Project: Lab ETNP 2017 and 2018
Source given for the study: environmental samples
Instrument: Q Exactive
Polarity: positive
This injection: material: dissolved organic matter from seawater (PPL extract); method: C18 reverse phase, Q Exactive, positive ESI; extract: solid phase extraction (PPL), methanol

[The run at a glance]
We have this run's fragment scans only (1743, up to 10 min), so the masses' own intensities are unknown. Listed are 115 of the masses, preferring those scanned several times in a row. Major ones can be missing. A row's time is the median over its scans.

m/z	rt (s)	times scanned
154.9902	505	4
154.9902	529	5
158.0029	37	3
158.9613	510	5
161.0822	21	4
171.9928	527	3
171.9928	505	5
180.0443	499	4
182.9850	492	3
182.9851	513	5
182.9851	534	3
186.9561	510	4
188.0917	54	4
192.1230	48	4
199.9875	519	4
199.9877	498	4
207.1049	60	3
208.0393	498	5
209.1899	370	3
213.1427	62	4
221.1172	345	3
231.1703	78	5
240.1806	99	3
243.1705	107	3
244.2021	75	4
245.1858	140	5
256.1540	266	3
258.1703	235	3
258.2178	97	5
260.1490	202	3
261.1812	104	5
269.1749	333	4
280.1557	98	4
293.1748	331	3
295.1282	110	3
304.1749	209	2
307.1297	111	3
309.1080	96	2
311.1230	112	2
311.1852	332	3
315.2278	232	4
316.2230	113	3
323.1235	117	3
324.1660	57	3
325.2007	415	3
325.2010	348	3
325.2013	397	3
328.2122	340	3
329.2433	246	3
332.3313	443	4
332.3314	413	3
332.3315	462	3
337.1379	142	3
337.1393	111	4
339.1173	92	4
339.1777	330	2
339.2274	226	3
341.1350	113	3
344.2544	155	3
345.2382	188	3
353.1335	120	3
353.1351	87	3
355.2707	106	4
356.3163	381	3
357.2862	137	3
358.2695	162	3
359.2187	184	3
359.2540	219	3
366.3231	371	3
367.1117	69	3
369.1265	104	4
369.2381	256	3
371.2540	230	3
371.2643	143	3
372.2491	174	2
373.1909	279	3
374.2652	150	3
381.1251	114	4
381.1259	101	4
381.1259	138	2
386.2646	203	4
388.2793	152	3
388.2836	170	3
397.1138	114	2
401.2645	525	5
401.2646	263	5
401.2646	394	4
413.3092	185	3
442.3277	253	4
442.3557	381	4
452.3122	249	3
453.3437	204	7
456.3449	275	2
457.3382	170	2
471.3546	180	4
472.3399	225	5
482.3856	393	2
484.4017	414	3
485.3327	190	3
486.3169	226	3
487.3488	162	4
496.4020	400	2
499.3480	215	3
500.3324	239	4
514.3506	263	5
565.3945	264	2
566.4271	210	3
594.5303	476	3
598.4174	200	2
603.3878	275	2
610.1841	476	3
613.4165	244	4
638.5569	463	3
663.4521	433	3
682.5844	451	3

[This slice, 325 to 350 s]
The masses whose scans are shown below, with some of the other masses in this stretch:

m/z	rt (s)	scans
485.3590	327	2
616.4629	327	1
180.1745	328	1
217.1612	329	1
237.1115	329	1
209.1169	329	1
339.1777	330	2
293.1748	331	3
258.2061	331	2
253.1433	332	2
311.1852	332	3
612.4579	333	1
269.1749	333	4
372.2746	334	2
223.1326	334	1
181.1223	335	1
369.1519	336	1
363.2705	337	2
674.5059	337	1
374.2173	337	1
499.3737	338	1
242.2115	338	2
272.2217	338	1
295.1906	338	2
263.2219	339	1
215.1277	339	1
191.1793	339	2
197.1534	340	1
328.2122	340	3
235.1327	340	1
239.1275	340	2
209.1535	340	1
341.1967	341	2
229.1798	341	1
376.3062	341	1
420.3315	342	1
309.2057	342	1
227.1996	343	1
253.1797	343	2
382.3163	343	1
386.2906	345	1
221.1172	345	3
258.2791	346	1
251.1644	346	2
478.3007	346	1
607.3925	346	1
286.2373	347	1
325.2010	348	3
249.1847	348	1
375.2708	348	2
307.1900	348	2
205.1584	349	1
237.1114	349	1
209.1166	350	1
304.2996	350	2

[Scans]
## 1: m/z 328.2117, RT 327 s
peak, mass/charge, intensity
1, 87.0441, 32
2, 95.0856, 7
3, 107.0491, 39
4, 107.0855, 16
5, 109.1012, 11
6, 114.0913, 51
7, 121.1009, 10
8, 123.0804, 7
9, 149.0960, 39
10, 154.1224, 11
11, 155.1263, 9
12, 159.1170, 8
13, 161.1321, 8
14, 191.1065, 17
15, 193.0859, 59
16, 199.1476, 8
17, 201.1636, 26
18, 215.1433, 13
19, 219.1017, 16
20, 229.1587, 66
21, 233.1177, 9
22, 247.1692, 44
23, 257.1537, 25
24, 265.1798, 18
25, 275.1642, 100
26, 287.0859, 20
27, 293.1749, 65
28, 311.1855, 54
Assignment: The ion is C17H30NO5+. Confidence 1.00.
Assigned peaks:
- 87.0441: C4H7O2+
- 95.0856: C7H11+
- 107.0491: C7H7O+
- 107.0855: C8H11+
- 109.1012: C8H13+
- 121.1009: C9H13+
- 123.0804: C8H11O+
- 149.0960: C10H13O+
- 154.1224: C9H16NO+
- 159.1170: C12H15+
- 161.1321: C12H17+
- 199.1476: C15H19+
- 201.1636: C15H21+
- 215.1433: C15H19O+
- 229.1587: C16H21O+
- 233.1177: C14H17O3+
- 247.1692: C16H23O2+
- 257.1537: C17H21O2+
- 265.1798: C16H25O3+ (CH5NO2 lost)
- 275.1642: C17H23O3+ (2 H2O + NH3 lost)
- 293.1749: C17H25O4+ (H2O + NH3 lost)
- 311.1855: C17H27O5+ (NH3 lost)

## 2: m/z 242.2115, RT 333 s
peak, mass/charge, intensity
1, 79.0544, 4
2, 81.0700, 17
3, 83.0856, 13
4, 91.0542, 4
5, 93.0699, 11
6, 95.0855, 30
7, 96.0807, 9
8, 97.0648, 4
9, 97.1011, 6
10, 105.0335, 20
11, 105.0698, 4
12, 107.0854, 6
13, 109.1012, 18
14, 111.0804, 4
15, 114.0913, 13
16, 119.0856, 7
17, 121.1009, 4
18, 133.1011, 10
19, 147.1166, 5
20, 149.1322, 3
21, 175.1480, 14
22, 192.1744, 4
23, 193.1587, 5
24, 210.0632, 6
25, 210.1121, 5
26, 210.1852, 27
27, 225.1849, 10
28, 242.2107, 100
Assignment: [M+H]+ of C14H27NO2; a weak lead is methyl (Z)-13-aminotridec-8-enoate, COC(=O)CCCCCCC=CCCCCN or something close to it. Confidence 0.54.
Assigned peaks:
- 79.0544: C6H7+
- 81.0700: C6H9+
- 83.0856: C6H11+
- 91.0542: C7H7+
- 93.0699: C7H9+
- 95.0855: C7H11+
- 96.0807: C6H10N+
- 97.0648: C6H9O+
- 97.1011: C7H13+
- 105.0698: C8H9+
- 107.0854: C8H11+
- 109.1012: C8H13+
- 111.0804: C7H11O+
- 114.0913: C6H12NO+
- 119.0856: C9H11+
- 121.1009: C9H13+
- 133.1011: C10H13+
- 147.1166: C11H15+
- 149.1322: C11H17+
- 175.1480: C13H19+
- 192.1744: C13H22N+
- 193.1587: C13H21O+
- 210.1852: C13H24NO+ (CH4O lost)
- 225.1849: C14H25O2+ (NH3 lost)
- 242.2107: precursor

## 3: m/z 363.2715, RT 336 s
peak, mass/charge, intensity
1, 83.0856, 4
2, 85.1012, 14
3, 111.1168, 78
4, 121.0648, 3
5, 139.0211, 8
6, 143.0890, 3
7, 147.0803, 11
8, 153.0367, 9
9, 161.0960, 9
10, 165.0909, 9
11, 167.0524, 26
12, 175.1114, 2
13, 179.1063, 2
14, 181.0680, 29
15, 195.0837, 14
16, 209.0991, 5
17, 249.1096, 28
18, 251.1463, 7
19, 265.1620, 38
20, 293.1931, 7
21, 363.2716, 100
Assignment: Tentative composition C23H39OS+. Confidence 0.75.
Assigned peaks:
- 83.0856: C6H11+
- 85.1012: C6H13+
- 111.1168: C8H15+
- 121.0648: C8H9O+
- 139.0211: C7H7OS+
- 147.0803: C10H11O+
- 153.0367: C8H9OS+
- 161.0960: C11H13O+
- 167.0524: C9H11OS+
- 181.0680: C10H13OS+
- 195.0837: C11H15OS+
- 209.0991: C12H17OS+
- 251.1463: C15H23OS+
- 265.1620: C16H25OS+ (C7H14 lost)
- 293.1931: C18H29OS+ (C5H10 lost)
- 363.2716: precursor

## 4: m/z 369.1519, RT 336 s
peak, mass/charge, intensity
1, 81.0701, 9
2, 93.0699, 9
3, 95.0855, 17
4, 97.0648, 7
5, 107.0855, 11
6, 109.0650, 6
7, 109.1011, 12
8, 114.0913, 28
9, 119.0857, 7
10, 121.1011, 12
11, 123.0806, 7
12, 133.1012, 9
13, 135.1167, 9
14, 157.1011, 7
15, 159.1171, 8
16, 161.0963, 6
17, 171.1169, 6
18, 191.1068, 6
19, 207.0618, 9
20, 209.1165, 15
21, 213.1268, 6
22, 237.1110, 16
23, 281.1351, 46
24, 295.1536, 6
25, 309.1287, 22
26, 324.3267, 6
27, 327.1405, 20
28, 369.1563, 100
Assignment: Precursor loses C2H2O to 327.1405, C5H8O4 to 237.1110. By mass alone: 171.1169 C13H15+, 159.1171 C12H15+, 157.1011 C12H13+, 135.1167 C10H15+, 133.1012 C10H13+, 123.0806 C8H11O+, 121.1011 C9H13+, 119.0857 C9H11+, 114.0913 C6H12NO+, 109.1011 C8H13+, 109.0650 C7H9O+, 107.0855 C8H11+, 97.0648 C6H9O+, 95.0855 C7H11+, 93.0699 C7H9+, 81.0701 C6H9+. Ranked ion formulas (unconfirmed): C13H25N2O10+, score 0.08.

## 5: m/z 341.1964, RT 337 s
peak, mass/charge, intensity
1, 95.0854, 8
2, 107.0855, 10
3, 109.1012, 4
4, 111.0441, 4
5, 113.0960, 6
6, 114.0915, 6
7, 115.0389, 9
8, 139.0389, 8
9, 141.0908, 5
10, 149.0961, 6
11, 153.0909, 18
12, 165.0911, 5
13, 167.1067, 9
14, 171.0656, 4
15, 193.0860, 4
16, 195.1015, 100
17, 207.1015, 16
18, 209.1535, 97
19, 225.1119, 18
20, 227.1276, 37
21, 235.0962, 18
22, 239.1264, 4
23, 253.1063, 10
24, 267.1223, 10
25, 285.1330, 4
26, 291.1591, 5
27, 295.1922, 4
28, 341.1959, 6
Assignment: The ion is C18H29O6+. Confidence 0.99.
Assigned peaks:
- 95.0854: C7H11+
- 107.0855: C8H11+
- 113.0960: C7H13O+
- 115.0389: C5H7O3+
- 139.0389: C7H7O3+
- 141.0908: C8H13O2+
- 149.0961: C10H13O+
- 153.0909: C9H13O2+
- 165.0911: C10H13O2+
- 167.1067: C10H15O2+
- 171.0656: C8H11O4+
- 193.0860: C11H13O3+
- 195.1015: C11H15O3+
- 207.1015: C12H15O3+
- 209.1535: C13H21O2+
- 225.1119: C12H17O4+
- 227.1276: C12H19O4+
- 253.1063: C13H17O5+ (C5H12O lost)
- 267.1223: C14H19O5+ (C4H10O lost)
- 291.1591: C17H23O4+
- 341.1959: precursor

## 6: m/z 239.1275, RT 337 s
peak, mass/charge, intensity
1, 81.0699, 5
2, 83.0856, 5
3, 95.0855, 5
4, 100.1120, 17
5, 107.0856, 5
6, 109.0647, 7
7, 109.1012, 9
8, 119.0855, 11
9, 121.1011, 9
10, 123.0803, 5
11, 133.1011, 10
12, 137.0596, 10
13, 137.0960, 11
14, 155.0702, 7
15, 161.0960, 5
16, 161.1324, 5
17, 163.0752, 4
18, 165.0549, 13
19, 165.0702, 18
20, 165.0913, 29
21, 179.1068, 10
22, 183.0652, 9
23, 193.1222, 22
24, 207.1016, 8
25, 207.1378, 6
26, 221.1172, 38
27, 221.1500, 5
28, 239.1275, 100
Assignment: The ion is C13H19O4+. Confidence 0.96.
Assigned peaks:
- 81.0699: C6H9+
- 83.0856: C6H11+
- 95.0855: C7H11+
- 107.0856: C8H11+
- 109.0647: C7H9O+
- 109.1012: C8H13+
- 119.0855: C9H11+
- 121.1011: C9H13+
- 123.0803: C8H11O+
- 133.1011: C10H13+
- 137.0596: C8H9O2+
- 137.0960: C9H13O+
- 155.0702: C8H11O3+ (C5H8O lost)
- 161.0960: C11H13O+ (C2H6O3 lost)
- 161.1324: C12H17+ (CH2O4 lost)
- 163.0752: C10H11O2+ (C3H8O2 lost)
- 165.0549: C9H9O3+ (C4H10O lost)
- 165.0913: C10H13O2+ (C3H6O2 lost)
- 179.1068: C11H15O2+ (C2H4O2 lost)
- 183.0652: C9H11O4+ (C4H8 lost)
- 193.1222: C12H17O2+ (CH2O2 lost)
- 207.1016: C12H15O3+ (CH4O lost)
- 221.1172: C13H17O3+ (H2O lost)
- 239.1275: precursor

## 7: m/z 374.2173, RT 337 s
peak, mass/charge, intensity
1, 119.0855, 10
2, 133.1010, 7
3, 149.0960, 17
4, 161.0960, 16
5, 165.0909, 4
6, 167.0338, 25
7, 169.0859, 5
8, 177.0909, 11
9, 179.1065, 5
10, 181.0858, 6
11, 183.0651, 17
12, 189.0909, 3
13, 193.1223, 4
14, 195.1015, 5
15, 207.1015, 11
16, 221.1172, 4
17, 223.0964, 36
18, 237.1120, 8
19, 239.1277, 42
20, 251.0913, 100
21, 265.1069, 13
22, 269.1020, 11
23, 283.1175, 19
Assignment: C18H32NO7+; most likely C18H28O7 as [M+NH4]+. No structure assigned. Much of the strong signal is not assigned to this ion.

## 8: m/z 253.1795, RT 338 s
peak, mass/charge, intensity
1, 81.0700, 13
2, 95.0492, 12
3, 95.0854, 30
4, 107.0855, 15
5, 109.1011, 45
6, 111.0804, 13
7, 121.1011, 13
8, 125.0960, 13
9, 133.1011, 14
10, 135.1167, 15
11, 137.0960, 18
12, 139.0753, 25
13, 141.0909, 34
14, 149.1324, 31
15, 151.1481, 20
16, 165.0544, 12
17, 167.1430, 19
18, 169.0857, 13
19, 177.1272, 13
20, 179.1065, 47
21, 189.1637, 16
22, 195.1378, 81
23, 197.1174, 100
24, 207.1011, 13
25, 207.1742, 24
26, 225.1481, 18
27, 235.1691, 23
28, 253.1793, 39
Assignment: C15H25O3+; most likely C15H24O3 as [M+H]+. No structure assigned. Confidence 0.83.
Assigned peaks:
- 81.0700: C6H9+
- 95.0492: C6H7O+
- 95.0854: C7H11+
- 107.0855: C8H11+
- 109.1011: C8H13+
- 111.0804: C7H11O+
- 121.1011: C9H13+
- 125.0960: C8H13O+
- 133.1011: C10H13+
- 135.1167: C10H15+
- 137.0960: C9H13O+
- 139.0753: C8H11O2+
- 141.0909: C8H13O2+
- 149.1324: C11H17+
- 151.1481: C11H19+
- 167.1430: C11H19O+ (C4H6O2 lost)
- 169.0857: C9H13O3+ (C6H12 lost)
- 177.1272: C12H17O+ (C3H8O2 lost)
- 179.1065: C11H15O2+ (C4H10O lost)
- 189.1637: C14H21+ (CH2O2 + H2O lost)
- 195.1378: C12H19O2+ (C3H6O lost)
- 197.1174: C11H17O3+ (C4H8 lost)
- 207.1742: C14H23O+ (CH2O2 lost)
- 225.1481: C13H21O3+ (C2H4 lost)
- 235.1691: C15H23O2+ (H2O lost)
- 253.1793: precursor

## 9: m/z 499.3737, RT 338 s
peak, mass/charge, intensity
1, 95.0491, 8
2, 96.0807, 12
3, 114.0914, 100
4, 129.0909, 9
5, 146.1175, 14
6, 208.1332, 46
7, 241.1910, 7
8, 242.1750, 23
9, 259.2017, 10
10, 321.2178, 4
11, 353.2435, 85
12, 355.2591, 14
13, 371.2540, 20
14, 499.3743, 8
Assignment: C27H51N2O6+; most likely C27H50N2O6 as [M+H]+. No structure assigned. Confidence 0.86.
Assigned peaks:
- 95.0491: C6H7O+
- 96.0807: C6H10N+
- 114.0914: C6H12NO+
- 129.0909: C7H13O2+
- 146.1175: C7H16NO2+
- 208.1332: C12H18NO2+
- 241.1910: C13H25N2O2+
- 242.1750: C13H24NO3+
- 259.2017: C13H27N2O3+
- 353.2435: C19H33N2O4+
- 355.2591: C19H35N2O4+
- 371.2540: C19H35N2O5+
- 499.3743: precursor

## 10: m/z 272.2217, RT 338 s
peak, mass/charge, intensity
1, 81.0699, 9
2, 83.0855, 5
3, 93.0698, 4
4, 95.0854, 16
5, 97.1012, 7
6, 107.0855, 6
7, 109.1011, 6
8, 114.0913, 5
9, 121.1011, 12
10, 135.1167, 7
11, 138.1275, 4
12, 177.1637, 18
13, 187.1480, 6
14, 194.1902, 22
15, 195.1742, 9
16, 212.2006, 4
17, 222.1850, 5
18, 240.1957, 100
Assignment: The ion is C15H30NO3+. Confidence 1.00.
Assigned peaks:
- 81.0699: C6H9+
- 83.0855: C6H11+
- 93.0698: C7H9+
- 95.0854: C7H11+
- 97.1012: C7H13+
- 107.0855: C8H11+
- 109.1011: C8H13+
- 114.0913: C6H12NO+
- 121.1011: C9H13+
- 135.1167: C10H15+
- 138.1275: C9H16N+
- 177.1637: C13H21+
- 187.1480: C14H19+
- 194.1902: C13H24N+ (C2H6O3 lost)
- 195.1742: C13H23O+ (C2H7NO2 lost)
- 212.2006: C13H26NO+ (C2H4O2 lost)
- 222.1850: C14H24NO+
- 240.1957: C14H26NO2+ (CH4O lost)

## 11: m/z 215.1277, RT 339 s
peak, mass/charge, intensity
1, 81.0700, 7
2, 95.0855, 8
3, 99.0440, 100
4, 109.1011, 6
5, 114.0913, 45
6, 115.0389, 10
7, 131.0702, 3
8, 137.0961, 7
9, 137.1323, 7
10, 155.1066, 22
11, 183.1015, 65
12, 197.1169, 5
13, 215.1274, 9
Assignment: C11H19O4+; most likely C11H18O4 as [M+H]+. No structure assigned. Confidence 0.95.
Chance of each structure for C11H18O4 [M+H]+:
- 0.18 methyl 4,6-dioxodecanoate, CCCCC(=O)CC(=O)CCC(=O)OC
- 0.03 methyl 6,9-dioxodecanoate, COC(=O)CCCCC(=O)CCC(C)=O
- 0.79 not listed
Assigned peaks:
- 81.0700: C6H9+
- 95.0855: C7H11+
- 99.0440: C5H7O2+
- 109.1011: C8H13+
- 115.0389: C5H7O3+
- 137.0961: C9H13O+ (C2H6O3 lost)
- 137.1323: C10H17+ (CH2O4 lost)
- 155.1066: C9H15O2+ (C2H4O2 lost)
- 183.1015: C10H15O3+ (CH4O lost)
- 197.1169: C11H17O3+ (H2O lost)
- 215.1274: precursor

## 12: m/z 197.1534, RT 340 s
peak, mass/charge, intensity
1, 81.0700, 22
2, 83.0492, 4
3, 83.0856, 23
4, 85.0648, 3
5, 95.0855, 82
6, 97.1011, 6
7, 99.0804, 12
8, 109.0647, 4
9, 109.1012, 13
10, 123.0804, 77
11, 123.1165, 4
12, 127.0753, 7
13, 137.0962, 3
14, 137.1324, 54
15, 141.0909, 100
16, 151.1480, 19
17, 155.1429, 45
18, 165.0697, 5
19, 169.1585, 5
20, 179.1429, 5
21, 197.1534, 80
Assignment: The ion is C12H21O2+. Confidence 1.00.
Assigned peaks:
- 81.0700: C6H9+
- 83.0492: C5H7O+
- 83.0856: C6H11+
- 95.0855: C7H11+
- 97.1011: C7H13+
- 99.0804: C6H11O+ (C6H10O lost)
- 109.1012: C8H13+ (C4H8O2 lost)
- 123.0804: C8H11O+ (C4H10O lost)
- 127.0753: C7H11O2+ (C5H10 lost)
- 137.1324: C10H17+ (C2H4O2 lost)
- 141.0909: C8H13O2+ (C4H8 lost)
- 151.1480: C11H19+ (CH2O2 lost)
- 155.1429: C10H19O+ (C2H2O lost)
- 169.1585: C11H21O+ (CO lost)
- 179.1429: C12H19O+ (H2O lost)
- 197.1534: precursor

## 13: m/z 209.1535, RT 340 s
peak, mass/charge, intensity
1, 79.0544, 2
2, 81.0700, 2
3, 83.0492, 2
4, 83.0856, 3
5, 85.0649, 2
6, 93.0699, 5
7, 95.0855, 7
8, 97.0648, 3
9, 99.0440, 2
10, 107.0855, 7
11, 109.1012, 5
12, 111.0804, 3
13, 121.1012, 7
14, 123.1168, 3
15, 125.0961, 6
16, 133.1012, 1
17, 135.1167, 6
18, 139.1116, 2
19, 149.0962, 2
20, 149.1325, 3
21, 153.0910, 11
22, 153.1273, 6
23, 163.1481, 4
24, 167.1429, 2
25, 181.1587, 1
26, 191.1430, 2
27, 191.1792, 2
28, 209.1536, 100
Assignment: The ion is C13H21O2+. Confidence 1.00.
Assigned peaks:
- 79.0544: C6H7+
- 81.0700: C6H9+
- 83.0492: C5H7O+
- 83.0856: C6H11+
- 85.0649: C5H9O+
- 93.0699: C7H9+
- 95.0855: C7H11+
- 97.0648: C6H9O+
- 99.0440: C5H7O2+
- 107.0855: C8H11+
- 109.1012: C8H13+
- 111.0804: C7H11O+ (C6H10O lost)
- 121.1012: C9H13+ (C4H8O2 lost)
- 123.1168: C9H15+ (C4H6O2 lost)
- 125.0961: C8H13O+ (C5H8O lost)
- 133.1012: C10H13+ (C3H8O2 lost)
- 135.1167: C10H15+ (C3H6O2 lost)
- 139.1116: C9H15O+ (C4H6O lost)
- 149.0962: C10H13O+ (C3H8O lost)
- 149.1325: C11H17+ (C2H4O2 lost)
- 153.0910: C9H13O2+ (C4H8 lost)
- 153.1273: C10H17O+ (C3H4O lost)
- 163.1481: C12H19+ (CH2O2 lost)
- 167.1429: C11H19O+ (C2H2O lost)
- 181.1587: C12H21O+ (CO lost)
- 191.1430: C13H19O+ (H2O lost)
- 209.1536: precursor

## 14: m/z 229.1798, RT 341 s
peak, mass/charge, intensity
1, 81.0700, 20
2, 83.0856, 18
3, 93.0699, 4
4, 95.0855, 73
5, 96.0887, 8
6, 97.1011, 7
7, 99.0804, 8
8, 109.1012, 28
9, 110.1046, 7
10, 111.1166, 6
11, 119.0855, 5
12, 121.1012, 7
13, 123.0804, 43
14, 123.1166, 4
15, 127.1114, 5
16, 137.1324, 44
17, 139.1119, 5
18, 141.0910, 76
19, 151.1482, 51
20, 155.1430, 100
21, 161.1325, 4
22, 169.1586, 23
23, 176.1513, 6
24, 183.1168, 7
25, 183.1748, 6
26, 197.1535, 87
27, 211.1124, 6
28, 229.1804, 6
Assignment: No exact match. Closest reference: Methyl jasmonate, CCC=CCC1C(=O)CCC1CC(=O)OC ([M+H]+ 225.1485), shifted by +4.0313 (+H4). Ion C13H25O3+, neutral C13H24O3. The scaffold is a hypothesis.
Assigned peaks:
- 81.0700: C6H9+
- 83.0856: C6H11+
- 93.0699: C7H9+
- 95.0855: C7H11+
- 97.1011: C7H13+
- 99.0804: C6H11O+
- 109.1012: C8H13+
- 111.1166: C8H15+
- 119.0855: C9H11+
- 121.1012: C9H13+
- 123.0804: C8H11O+
- 123.1166: C9H15+
- 127.1114: C8H15O+
- 137.1324: C10H17+ (C3H8O3 lost)
- 141.0910: C8H13O2+ (C5H12O lost)
- 151.1482: C11H19+ (C2H6O3 lost)
- 155.1430: C10H19O+ (C3H6O2 lost)
- 161.1325: C12H17+
- 169.1586: C11H21O+ (C2H4O2 lost)
- 197.1535: C12H21O2+ (CH4O lost)
- 229.1804: precursor

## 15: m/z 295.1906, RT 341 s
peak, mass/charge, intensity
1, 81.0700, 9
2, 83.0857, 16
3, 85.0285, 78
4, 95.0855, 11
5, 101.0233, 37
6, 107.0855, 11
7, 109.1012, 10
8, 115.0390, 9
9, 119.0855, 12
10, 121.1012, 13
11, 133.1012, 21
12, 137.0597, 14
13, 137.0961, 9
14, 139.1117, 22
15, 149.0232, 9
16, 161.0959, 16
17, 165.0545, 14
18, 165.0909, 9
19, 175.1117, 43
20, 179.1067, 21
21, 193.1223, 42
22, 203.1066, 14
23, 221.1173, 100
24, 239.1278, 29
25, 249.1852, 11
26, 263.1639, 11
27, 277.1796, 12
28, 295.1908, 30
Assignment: C17H27O4+; most likely C17H26O4 as [M+H]+. No structure assigned. Confidence 0.85.
Assigned peaks:
- 81.0700: C6H9+
- 83.0857: C6H11+
- 85.0285: C4H5O2+
- 95.0855: C7H11+
- 101.0233: C4H5O3+
- 107.0855: C8H11+
- 109.1012: C8H13+
- 115.0390: C5H7O3+
- 119.0855: C9H11+
- 121.1012: C9H13+
- 133.1012: C10H13+
- 137.0597: C8H9O2+
- 137.0961: C9H13O+
- 139.1117: C9H15O+
- 149.0232: C8H5O3+
- 161.0959: C11H13O+
- 165.0545: C9H9O3+
- 165.0909: C10H13O2+
- 175.1117: C12H15O+
- 179.1067: C11H15O2+
- 193.1223: C12H17O2+
- 221.1173: C13H17O3+ (C4H10O lost)
- 239.1278: C13H19O4+ (C4H8 lost)
- 249.1852: C16H25O2+ (CH2O2 lost)
- 263.1639: C16H23O3+ (CH4O lost)
- 277.1796: C17H25O3+ (H2O lost)
- 295.1908: precursor

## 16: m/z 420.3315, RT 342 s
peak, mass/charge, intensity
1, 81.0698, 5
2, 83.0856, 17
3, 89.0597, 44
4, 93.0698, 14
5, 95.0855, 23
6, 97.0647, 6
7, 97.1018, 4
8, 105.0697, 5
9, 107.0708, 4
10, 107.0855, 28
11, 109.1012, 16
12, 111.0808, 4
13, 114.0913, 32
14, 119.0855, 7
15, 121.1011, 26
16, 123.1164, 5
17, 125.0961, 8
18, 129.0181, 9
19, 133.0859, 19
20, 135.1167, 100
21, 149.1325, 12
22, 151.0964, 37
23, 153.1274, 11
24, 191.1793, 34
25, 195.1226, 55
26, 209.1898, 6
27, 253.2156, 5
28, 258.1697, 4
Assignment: The ion is C22H46NO6+. Confidence 0.97.
Assigned peaks:
- 81.0698: C6H9+
- 83.0856: C6H11+
- 93.0698: C7H9+
- 95.0855: C7H11+
- 97.0647: C6H9O+
- 105.0697: C8H9+
- 107.0708: C4H11O3+
- 107.0855: C8H11+
- 109.1012: C8H13+
- 111.0808: C7H11O+
- 119.0855: C9H11+
- 121.1011: C9H13+
- 123.1164: C9H15+
- 125.0961: C8H13O+
- 129.0181: C5H5O4+
- 135.1167: C10H15+
- 149.1325: C11H17+
- 151.0964: C6H15O4+
- 153.1274: C10H17O+
- 191.1793: C14H23+
- 195.1226: C8H19O5+
- 209.1898: C14H25O+

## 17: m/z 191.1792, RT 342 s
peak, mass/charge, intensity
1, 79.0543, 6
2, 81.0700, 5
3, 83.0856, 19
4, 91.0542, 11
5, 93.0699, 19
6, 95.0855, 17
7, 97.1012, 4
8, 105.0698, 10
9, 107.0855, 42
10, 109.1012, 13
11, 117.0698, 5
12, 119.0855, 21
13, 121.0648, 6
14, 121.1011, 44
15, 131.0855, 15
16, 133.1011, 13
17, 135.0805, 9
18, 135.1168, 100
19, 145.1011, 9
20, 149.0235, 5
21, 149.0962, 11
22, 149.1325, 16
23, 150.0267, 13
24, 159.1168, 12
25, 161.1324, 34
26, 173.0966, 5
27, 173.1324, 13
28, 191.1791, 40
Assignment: The ion is C14H23+. Confidence 1.00.
Assigned peaks:
- 79.0543: C6H7+
- 81.0700: C6H9+
- 83.0856: C6H11+
- 91.0542: C7H7+
- 93.0699: C7H9+ (C7H14 lost)
- 95.0855: C7H11+ (C7H12 lost)
- 97.1012: C7H13+ (C7H10 lost)
- 105.0698: C8H9+ (C6H14 lost)
- 107.0855: C8H11+ (C6H12 lost)
- 109.1012: C8H13+ (C6H10 lost)
- 119.0855: C9H11+ (C5H12 lost)
- 121.1011: C9H13+ (C5H10 lost)
- 133.1011: C10H13+ (C4H10 lost)
- 135.1168: C10H15+ (C4H8 lost)
- 149.1325: C11H17+ (C3H6 lost)
- 161.1324: C12H17+ (C2H6 lost)
- 191.1791: precursor

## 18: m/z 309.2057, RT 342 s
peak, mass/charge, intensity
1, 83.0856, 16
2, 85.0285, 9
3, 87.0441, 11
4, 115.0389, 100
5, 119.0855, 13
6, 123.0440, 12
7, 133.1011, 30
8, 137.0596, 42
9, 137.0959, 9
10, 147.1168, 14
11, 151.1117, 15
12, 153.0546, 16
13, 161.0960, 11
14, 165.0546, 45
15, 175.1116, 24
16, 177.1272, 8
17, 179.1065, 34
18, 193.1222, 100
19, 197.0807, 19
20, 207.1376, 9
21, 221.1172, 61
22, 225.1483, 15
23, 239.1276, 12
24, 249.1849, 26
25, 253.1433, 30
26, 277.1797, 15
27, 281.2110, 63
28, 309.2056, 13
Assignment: The ion is C18H29O4+. Confidence 1.00.
Assigned peaks:
- 83.0856: C6H11+
- 85.0285: C4H5O2+
- 87.0441: C4H7O2+
- 115.0389: C5H7O3+
- 119.0855: C9H11+
- 123.0440: C7H7O2+
- 133.1011: C10H13+
- 137.0596: C8H9O2+
- 137.0959: C9H13O+
- 147.1168: C11H15+
- 151.1117: C10H15O+
- 153.0546: C8H9O3+
- 161.0960: C11H13O+
- 165.0546: C9H9O3+
- 175.1116: C12H15O+
- 177.1272: C12H17O+
- 179.1065: C11H15O2+
- 193.1222: C12H17O2+
- 197.0807: C10H13O4+
- 207.1376: C13H19O2+
- 221.1172: C13H17O3+ (C5H12O lost)
- 225.1483: C13H21O3+ (C5H8O lost)
- 239.1276: C13H19O4+ (C5H10 lost)
- 249.1849: C16H25O2+ (C2H4O2 lost)
- 253.1433: C14H21O4+ (C4H8 lost)
- 277.1797: C17H25O3+ (CH4O lost)
- 281.2110: C17H29O3+ (CO lost)
- 309.2056: precursor

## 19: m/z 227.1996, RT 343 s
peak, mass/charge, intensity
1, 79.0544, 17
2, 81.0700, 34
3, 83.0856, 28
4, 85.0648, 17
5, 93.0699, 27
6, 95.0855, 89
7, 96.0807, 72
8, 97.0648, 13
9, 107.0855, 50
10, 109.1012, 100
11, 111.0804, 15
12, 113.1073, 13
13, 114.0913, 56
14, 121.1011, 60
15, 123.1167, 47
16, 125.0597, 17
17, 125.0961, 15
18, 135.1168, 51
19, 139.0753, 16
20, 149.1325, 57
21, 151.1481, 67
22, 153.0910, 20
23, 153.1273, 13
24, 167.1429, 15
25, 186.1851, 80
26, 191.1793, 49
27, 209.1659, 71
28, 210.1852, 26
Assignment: C14H27O2+; most likely C14H26O2 as [M+H]+. No structure assigned. Confidence 0.94.
Assigned peaks:
- 79.0544: C6H7+
- 81.0700: C6H9+
- 83.0856: C6H11+
- 85.0648: C5H9O+
- 93.0699: C7H9+
- 95.0855: C7H11+
- 97.0648: C6H9O+
- 107.0855: C8H11+
- 109.1012: C8H13+
- 111.0804: C7H11O+
- 121.1011: C9H13+
- 123.1167: C9H15+
- 125.0961: C8H13O+
- 149.1325: C11H17+
- 151.1481: C11H19+ (C3H8O2 lost)
- 153.1273: C10H17O+ (C4H10O lost)
- 167.1429: C11H19O+ (C3H8O lost)
- 191.1793: C14H23+ (2 H2O lost)

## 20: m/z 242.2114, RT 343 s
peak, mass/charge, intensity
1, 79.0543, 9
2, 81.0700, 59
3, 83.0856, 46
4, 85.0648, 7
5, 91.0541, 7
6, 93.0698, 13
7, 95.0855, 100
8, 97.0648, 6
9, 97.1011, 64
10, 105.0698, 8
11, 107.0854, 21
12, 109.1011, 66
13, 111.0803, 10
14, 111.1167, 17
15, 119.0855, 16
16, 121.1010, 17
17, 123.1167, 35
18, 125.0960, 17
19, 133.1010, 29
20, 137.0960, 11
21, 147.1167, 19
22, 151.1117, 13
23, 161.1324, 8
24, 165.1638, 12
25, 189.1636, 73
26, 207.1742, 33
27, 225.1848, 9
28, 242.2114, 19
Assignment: The ion is C14H28NO2+. Confidence 1.00.
Assigned peaks:
- 79.0543: C6H7+
- 81.0700: C6H9+
- 83.0856: C6H11+
- 85.0648: C5H9O+
- 91.0541: C7H7+
- 93.0698: C7H9+
- 95.0855: C7H11+
- 97.0648: C6H9O+
- 97.1011: C7H13+
- 105.0698: C8H9+
- 107.0854: C8H11+
- 109.1011: C8H13+
- 111.0803: C7H11O+
- 111.1167: C8H15+
- 119.0855: C9H11+
- 121.1010: C9H13+
- 123.1167: C9H15+
- 125.0960: C8H13O+
- 133.1010: C10H13+
- 147.1167: C11H15+
- 161.1324: C12H17+
- 165.1638: C12H21+ (C2H7NO2 lost)
- 189.1636: C14H21+ (2 H2O + NH3 lost)
- 207.1742: C14H23O+ (H2O + NH3 lost)
- 225.1848: C14H25O2+ (NH3 lost)
- 242.2114: precursor

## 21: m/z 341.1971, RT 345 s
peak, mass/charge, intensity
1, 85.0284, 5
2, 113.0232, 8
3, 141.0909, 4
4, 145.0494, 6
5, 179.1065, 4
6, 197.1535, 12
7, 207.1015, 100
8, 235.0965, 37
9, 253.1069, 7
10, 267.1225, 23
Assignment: C18H29O6+; most likely C18H28O6 as [M+H]+. No structure assigned. Confidence 0.90.
Assigned peaks:
- 85.0284: C4H5O2+
- 113.0232: C5H5O3+
- 145.0494: C6H9O4+
- 197.1535: C12H21O2+
- 207.1015: C12H15O3+
- 253.1069: C13H17O5+ (C5H12O lost)
- 267.1225: C14H19O5+ (C4H10O lost)

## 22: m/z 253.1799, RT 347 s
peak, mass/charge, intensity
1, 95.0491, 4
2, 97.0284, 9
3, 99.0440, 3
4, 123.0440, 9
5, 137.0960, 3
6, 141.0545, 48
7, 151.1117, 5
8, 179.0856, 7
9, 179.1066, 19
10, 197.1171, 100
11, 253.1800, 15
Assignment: C15H25O3+; most likely C15H24O3 as [M+H]+. No structure assigned. Confidence 0.93.
Chance of each structure for C15H24O3 [M+H]+:
- 0.09 5,7-ditert-butyl-8-oxabicyclo[3.2.1]octane-3,6-dione, CC(C)(C)C1C(=O)C2(C(C)(C)C)CC(=O)CC1O2
- 0.04 CC(C)(C)CC(=O)C=CC=CC(=O)OC(C)(C)C (in silico)
- 0.87 not listed
Assigned peaks:
- 95.0491: C6H7O+
- 97.0284: C5H5O2+
- 123.0440: C7H7O2+
- 141.0545: C7H9O3+
- 151.1117: C10H15O+
- 179.1066: C11H15O2+ (C4H10O lost)
- 197.1171: C11H17O3+ (C4H8 lost)
- 253.1800: precursor

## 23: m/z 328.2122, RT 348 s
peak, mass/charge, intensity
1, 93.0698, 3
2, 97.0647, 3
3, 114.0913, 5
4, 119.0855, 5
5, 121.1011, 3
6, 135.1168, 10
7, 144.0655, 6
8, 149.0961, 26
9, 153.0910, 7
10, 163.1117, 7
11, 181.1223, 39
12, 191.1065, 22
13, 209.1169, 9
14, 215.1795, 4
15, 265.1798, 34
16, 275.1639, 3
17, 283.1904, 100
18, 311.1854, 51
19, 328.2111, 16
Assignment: C17H30NO5+; most likely C17H26O5 as [M+NH4]+. No structure assigned. Confidence 0.92.
Assigned peaks:
- 119.0855: C9H11+
- 135.1168: C10H15+
- 149.0961: C10H13O+
- 153.0910: C9H13O2+
- 163.1117: C11H15O+
- 181.1223: C11H17O2+
- 209.1169: C12H17O3+
- 215.1795: C16H23+
- 265.1798: C16H25O3+ (CH5NO2 lost)
- 283.1904: C16H27O4+ (CH3NO lost)
- 311.1854: C17H27O5+ (NH3 lost)
- 328.2111: precursor

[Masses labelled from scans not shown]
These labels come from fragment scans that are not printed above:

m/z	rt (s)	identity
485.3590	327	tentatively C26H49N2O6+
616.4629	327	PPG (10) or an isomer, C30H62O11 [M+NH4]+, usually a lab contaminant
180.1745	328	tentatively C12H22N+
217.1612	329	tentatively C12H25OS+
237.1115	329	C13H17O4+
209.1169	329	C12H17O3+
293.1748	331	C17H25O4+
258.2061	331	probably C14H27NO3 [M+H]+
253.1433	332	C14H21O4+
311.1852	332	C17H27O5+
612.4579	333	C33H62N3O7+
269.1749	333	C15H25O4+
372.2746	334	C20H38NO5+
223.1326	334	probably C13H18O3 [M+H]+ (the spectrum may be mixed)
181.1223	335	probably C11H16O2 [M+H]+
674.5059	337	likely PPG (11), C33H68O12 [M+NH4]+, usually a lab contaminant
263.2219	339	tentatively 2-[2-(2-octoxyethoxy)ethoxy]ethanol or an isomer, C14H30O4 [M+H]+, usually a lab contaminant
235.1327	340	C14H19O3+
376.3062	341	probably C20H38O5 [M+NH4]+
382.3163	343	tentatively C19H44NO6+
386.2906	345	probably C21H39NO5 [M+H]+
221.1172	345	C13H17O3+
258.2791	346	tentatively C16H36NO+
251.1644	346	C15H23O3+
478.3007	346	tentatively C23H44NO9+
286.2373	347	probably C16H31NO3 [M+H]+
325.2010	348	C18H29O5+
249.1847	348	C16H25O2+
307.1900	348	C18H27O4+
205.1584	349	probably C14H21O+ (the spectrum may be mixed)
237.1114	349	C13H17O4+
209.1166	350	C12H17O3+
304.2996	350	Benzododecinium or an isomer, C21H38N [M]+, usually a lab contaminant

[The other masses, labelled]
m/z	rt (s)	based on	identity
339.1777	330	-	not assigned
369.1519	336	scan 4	not assigned
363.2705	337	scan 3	tentatively C23H39OS+
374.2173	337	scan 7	probably C18H28O7 [M+NH4]+ (the spectrum may be mixed)
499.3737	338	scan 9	probably C27H50N2O6 [M+H]+
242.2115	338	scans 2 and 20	tentatively methyl (Z)-13-aminotridec-8-enoate or an isomer, C14H27NO2 [M+H]+
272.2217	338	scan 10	C15H30NO3+
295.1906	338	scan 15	probably C17H26O4 [M+H]+
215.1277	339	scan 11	probably C11H18O4 [M+H]+
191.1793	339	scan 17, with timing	probably [M+H-2H2O]+ of the molecule that gives 227.1996 (C14H26O2)
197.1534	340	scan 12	C12H21O2+
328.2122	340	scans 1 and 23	probably C17H26O5 [M+NH4]+
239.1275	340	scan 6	C13H19O4+
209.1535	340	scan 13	C13H21O2+
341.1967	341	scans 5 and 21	probably C18H28O6 [M+H]+
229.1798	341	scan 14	probably C13H24O3 [M+H]+
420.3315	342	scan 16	C22H46NO6+
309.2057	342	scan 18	C18H29O4+
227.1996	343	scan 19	probably C14H26O2 [M+H]+
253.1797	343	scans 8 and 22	probably C15H24O3 [M+H]+
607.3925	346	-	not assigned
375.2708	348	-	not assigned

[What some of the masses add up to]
- At 343 s, 2 masses probably come from one molecule, C14H26O2: 227.1996 [M+H]+ and 191.1793 [M+H-2H2O]+.